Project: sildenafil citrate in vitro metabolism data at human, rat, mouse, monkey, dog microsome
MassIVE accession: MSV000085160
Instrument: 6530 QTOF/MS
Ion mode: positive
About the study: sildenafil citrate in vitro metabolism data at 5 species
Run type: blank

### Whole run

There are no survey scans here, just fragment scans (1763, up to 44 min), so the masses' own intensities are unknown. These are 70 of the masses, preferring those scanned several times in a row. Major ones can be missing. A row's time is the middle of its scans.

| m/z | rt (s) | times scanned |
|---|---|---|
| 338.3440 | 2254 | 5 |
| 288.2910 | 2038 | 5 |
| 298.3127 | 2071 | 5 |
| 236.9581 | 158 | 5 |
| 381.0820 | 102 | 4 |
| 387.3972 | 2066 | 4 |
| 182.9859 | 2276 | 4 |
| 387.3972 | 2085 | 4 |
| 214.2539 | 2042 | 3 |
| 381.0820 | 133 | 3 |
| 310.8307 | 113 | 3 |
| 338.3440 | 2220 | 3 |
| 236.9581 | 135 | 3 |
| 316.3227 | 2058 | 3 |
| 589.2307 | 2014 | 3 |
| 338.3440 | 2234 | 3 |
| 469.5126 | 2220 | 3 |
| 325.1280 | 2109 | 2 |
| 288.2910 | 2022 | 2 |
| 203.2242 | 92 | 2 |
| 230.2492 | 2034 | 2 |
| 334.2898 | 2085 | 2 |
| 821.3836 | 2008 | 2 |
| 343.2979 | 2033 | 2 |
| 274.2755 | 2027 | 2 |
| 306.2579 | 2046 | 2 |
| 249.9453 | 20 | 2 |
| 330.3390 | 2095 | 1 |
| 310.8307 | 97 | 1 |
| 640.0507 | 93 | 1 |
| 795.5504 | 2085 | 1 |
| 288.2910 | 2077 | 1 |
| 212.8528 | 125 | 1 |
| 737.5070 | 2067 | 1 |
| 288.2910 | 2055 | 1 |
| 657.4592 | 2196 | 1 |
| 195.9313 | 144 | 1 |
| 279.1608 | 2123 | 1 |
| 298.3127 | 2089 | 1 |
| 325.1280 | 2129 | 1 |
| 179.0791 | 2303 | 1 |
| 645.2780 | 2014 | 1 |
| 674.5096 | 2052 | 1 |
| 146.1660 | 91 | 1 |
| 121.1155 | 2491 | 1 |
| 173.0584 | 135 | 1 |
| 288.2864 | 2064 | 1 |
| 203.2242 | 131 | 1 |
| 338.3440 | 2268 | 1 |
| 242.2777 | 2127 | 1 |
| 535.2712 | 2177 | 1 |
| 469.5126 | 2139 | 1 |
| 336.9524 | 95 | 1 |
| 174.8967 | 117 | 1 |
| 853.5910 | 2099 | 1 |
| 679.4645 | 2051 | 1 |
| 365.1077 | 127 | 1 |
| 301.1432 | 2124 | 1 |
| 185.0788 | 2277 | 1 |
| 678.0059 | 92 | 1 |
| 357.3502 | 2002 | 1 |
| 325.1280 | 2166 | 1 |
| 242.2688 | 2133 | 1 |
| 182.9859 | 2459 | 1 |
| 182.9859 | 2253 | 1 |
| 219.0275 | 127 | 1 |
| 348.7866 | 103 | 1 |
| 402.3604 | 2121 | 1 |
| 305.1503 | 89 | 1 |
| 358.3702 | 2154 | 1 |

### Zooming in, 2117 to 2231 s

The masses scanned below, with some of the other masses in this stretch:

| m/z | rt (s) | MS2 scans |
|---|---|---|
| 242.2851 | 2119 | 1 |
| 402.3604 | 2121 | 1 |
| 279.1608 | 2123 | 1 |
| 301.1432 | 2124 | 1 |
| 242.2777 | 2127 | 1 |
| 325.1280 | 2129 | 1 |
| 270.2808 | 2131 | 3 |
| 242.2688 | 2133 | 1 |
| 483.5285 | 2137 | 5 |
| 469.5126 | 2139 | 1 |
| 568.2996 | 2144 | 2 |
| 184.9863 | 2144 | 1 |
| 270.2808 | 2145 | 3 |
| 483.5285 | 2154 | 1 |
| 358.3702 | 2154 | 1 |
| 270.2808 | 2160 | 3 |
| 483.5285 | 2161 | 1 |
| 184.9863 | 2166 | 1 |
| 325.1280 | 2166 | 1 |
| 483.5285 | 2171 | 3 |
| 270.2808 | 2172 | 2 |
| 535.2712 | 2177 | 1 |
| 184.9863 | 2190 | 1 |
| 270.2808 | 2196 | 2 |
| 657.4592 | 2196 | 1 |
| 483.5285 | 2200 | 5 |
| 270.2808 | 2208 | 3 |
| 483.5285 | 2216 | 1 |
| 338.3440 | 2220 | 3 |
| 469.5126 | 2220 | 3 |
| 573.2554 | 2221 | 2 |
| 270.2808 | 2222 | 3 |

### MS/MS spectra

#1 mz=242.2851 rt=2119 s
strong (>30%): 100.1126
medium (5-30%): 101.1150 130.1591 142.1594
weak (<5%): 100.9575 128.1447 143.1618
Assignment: Ranked ion formulas (unconfirmed): C16H36N+, score 0.75. Assuming C16H36N+: fragments: 142.1594 C9H20N+, 130.1591 C8H20N+, 100.1126 C6H14N+.

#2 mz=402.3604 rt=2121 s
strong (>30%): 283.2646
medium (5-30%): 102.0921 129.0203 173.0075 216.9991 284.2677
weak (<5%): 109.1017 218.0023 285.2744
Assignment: Ranked ion formulas (unconfirmed): C23H48NO4+, score 0.24.

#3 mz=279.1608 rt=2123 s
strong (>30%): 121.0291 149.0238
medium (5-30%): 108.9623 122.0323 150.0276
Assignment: [M+H]+ of C16H22O4; a weak lead is Dibutyl phthalate, CCCCOC(=O)c1ccccc1C(=O)OCCCC or something close to it.
Assigned peaks: 149.0238: C8H5O3+ | 121.0291: C7H5O2+

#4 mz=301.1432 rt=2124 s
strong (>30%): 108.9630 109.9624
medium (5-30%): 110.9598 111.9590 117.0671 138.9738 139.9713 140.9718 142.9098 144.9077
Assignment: Elutes with scan 3, and the two masses fit one molecule, C16H22O4, as [M+H]+ there and [M+Na]+ here. The ion is then C16H22NaO4+.

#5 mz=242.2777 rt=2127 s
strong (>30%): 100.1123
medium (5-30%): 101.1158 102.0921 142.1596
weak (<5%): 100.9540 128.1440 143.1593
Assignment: No confident match or formula.

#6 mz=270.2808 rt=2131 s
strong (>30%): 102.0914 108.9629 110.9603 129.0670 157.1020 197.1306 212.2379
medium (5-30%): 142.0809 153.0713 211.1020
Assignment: Unknown.

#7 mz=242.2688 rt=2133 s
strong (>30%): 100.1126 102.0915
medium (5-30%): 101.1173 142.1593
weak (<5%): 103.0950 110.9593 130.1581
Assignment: Not annotated.

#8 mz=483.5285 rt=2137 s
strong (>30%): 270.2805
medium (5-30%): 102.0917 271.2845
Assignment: Ranked ion formulas (unconfirmed): C31H67N2O+, score 0.10.

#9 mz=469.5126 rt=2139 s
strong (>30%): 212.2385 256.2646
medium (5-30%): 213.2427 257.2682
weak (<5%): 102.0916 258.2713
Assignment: Ranked ion formulas (unconfirmed): C30H65N2O+, score 0.21.

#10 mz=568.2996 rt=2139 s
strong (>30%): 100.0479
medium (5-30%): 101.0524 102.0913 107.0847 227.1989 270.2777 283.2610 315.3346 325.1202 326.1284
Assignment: No confident match or formula.

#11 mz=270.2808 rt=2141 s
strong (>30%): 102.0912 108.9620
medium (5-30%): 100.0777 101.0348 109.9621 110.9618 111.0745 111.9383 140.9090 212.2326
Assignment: Tentative composition C17H36NO+. Some main peaks are unassigned, so the spectrum may be mixed.

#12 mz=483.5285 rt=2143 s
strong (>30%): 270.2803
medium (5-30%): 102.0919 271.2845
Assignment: Ranked ion formulas (unconfirmed): C31H67N2O+, score 0.19.

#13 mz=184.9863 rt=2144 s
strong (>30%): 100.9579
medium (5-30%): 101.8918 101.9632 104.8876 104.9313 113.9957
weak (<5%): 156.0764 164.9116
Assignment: Likely inorganic or metal-containing ion.

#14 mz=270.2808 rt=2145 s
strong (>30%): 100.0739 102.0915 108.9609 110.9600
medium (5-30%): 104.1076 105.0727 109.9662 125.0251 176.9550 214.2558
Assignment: Tentative composition C17H36NO+. Some main peaks are unassigned, so the spectrum may be mixed.

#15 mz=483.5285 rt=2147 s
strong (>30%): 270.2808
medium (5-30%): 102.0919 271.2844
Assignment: Ranked ion formulas (unconfirmed): C31H67N2O+, score 0.19.

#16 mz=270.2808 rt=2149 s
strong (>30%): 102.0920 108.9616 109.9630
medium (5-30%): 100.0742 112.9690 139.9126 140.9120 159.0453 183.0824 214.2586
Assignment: Tentative composition C17H36NO+. Some main peaks are unassigned, so the spectrum may be mixed.

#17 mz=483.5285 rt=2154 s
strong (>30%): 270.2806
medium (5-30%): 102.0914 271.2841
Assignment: Ranked ion formulas (unconfirmed): C31H67N2O+, score 0.19.

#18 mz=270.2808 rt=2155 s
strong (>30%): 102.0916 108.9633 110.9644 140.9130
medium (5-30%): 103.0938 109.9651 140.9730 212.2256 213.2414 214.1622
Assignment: Tentative composition C17H36NO+. Some main peaks are unassigned, so the spectrum may be mixed.

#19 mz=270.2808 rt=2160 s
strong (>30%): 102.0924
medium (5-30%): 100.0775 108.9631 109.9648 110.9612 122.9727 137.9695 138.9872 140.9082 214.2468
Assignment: Tentative composition C17H36NO+.
Assigned peaks: 102.0924: C5H12NO+

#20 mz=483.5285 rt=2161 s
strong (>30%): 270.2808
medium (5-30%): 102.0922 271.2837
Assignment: Ranked ion formulas (unconfirmed): C31H67N2O+, score 0.18.

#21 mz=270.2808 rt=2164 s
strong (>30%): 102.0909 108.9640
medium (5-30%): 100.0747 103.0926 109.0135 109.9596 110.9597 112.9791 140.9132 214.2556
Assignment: Tentative composition C17H36NO+. Another ion of the same compound would help confirm this.

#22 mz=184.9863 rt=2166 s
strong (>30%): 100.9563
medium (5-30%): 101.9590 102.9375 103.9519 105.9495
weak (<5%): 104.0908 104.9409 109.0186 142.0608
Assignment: Likely inorganic or metal-containing ion.

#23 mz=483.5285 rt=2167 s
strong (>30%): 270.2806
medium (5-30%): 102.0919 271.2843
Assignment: Ranked ion formulas (unconfirmed): C31H67N2O+, score 0.18.

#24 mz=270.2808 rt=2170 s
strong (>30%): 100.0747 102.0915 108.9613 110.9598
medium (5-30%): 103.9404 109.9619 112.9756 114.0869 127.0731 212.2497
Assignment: Tentative composition C17H36NO+. Some main peaks are unassigned, so the spectrum may be mixed.

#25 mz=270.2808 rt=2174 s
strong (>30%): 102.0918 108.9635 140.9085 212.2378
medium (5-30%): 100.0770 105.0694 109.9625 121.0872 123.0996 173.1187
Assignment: Tentative composition C17H36NO+. Some main peaks are unassigned, so the spectrum may be mixed.

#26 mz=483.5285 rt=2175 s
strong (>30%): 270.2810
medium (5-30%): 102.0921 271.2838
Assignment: Ranked ion formulas (unconfirmed): C31H67N2O+, score 0.20.

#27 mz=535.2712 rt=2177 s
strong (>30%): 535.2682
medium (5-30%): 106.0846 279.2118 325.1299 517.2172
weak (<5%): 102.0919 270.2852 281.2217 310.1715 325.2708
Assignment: Unknown.

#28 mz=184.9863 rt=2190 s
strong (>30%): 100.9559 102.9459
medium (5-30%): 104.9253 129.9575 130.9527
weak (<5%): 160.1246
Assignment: Likely inorganic or metal-containing ion.

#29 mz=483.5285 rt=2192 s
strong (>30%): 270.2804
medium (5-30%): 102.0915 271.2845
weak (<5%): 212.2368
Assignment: Ranked ion formulas (unconfirmed): C31H67N2O+, score 0.18.

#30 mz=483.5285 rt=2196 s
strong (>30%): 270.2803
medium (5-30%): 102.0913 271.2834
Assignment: Ranked ion formulas (unconfirmed): C31H67N2O+, score 0.20.

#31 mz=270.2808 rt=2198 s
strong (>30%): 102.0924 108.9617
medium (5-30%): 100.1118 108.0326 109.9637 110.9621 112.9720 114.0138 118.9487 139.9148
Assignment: Tentative composition C17H36NO+. Some main peaks are unassigned, so the spectrum may be mixed.

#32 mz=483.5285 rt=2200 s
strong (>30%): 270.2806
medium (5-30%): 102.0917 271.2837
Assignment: Ranked ion formulas (unconfirmed): C31H67N2O+, score 0.23.

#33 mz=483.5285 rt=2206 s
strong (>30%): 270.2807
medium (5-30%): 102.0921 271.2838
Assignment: Ranked ion formulas (unconfirmed): C31H67N2O+, score 0.19.

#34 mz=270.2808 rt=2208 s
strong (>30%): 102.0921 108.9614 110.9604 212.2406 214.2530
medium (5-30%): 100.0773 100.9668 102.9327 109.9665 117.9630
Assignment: Tentative composition C17H36NO+. Some main peaks are unassigned, so the spectrum may be mixed.

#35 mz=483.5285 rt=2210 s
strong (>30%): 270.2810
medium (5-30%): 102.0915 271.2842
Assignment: Ranked ion formulas (unconfirmed): C31H67N2O+, score 0.14.

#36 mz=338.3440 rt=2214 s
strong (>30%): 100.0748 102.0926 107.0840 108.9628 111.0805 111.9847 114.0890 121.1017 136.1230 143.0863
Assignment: Tentative composition C22H44NO+. This spectrum alone may not be enough to confirm it. Some main peaks are unassigned, so the spectrum may be mixed.

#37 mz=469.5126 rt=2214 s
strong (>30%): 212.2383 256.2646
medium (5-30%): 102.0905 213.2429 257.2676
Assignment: Ranked ion formulas (unconfirmed): C30H65N2O+, score 0.18.

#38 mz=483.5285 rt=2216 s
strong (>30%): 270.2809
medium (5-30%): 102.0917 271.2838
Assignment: Ranked ion formulas (unconfirmed): C31H67N2O+, score 0.17.

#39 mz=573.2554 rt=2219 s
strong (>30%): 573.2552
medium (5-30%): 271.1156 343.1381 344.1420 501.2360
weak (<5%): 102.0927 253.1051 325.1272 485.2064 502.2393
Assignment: Ranked ion formulas (unconfirmed): C32H37N4O4S+, score 0.09.

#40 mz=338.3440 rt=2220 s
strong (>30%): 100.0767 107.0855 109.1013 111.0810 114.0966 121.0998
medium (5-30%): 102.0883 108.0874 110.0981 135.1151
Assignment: Unassigned.

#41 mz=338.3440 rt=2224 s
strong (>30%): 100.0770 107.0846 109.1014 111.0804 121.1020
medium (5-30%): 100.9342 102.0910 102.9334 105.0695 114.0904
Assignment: Not annotated.

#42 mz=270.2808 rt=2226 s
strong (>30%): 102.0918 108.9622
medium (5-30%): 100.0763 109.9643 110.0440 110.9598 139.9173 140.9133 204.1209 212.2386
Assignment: Tentative composition C17H36NO+. Some main peaks are unassigned, so the spectrum may be mixed.

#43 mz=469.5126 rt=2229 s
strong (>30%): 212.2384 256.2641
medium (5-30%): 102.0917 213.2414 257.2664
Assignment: Ranked ion formulas (unconfirmed): C30H65N2O+, score 0.21.

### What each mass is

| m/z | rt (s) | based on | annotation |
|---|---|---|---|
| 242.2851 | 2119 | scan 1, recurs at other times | unknown (perhaps background, or a peak's tail) |
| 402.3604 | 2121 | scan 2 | unknown |
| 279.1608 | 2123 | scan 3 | tentatively Dibutyl phthalate or an isomer, C16H22O4 [M+H]+, usually a lab contaminant |
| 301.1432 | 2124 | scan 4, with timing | probably [M+Na]+ of the molecule that gives 279.1608 (tentatively Dibutyl phthalate or an isomer), usually a lab contaminant |
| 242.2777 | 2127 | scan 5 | unknown |
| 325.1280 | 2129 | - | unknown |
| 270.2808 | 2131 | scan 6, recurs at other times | unknown (perhaps background, or a peak's tail) |
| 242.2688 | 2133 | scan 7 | unknown |
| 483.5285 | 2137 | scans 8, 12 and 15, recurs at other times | unknown (perhaps background, or a peak's tail) |
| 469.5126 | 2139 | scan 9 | unknown |
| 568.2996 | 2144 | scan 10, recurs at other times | unknown (perhaps background, or a peak's tail) |
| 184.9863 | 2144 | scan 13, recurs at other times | probably an inorganic or metal-containing ion (perhaps background, or a peak's tail) |
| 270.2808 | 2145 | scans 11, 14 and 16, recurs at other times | tentatively C17H36NO+ (the spectrum may be mixed) (perhaps background, or a peak's tail) |
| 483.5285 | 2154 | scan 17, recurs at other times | unknown (perhaps background, or a peak's tail) |
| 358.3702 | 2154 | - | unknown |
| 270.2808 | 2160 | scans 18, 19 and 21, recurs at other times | tentatively C17H36NO+ (the spectrum may be mixed) (perhaps background, or a peak's tail) |
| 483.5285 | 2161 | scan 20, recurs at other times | unknown (perhaps background, or a peak's tail) |
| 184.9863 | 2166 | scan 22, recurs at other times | probably an inorganic or metal-containing ion (perhaps background, or a peak's tail) |
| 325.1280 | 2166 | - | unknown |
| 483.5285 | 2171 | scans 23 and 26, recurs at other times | unknown (perhaps background, or a peak's tail) |
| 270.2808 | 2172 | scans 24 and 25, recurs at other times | tentatively C17H36NO+ (the spectrum may be mixed) (perhaps background, or a peak's tail) |
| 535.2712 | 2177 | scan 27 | unknown |
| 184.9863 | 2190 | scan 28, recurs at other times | probably an inorganic or metal-containing ion (perhaps background, or a peak's tail) |
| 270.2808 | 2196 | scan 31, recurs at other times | tentatively C17H36NO+ (the spectrum may be mixed) (perhaps background, or a peak's tail) |
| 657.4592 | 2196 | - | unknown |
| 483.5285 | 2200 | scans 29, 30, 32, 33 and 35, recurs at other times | unknown (perhaps background, or a peak's tail) |
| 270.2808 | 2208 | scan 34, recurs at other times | tentatively C17H36NO+ (the spectrum may be mixed) (perhaps background, or a peak's tail) |
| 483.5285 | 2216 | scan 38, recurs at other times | unknown (perhaps background, or a peak's tail) |
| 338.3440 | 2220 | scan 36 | tentatively C22H44NO+ (the spectrum may be mixed) |
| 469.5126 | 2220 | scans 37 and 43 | unknown |
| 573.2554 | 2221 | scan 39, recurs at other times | unknown (perhaps background, or a peak's tail) |
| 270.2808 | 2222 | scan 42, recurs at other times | tentatively C17H36NO+ (the spectrum may be mixed) (perhaps background, or a peak's tail) |

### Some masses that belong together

- At 2123 s, 2 masses probably come from one molecule, tentatively Dibutyl phthalate or an isomer (C16H22O4), usually a lab contaminant: 279.1608 [M+H]+ and 301.1432 [M+Na]+.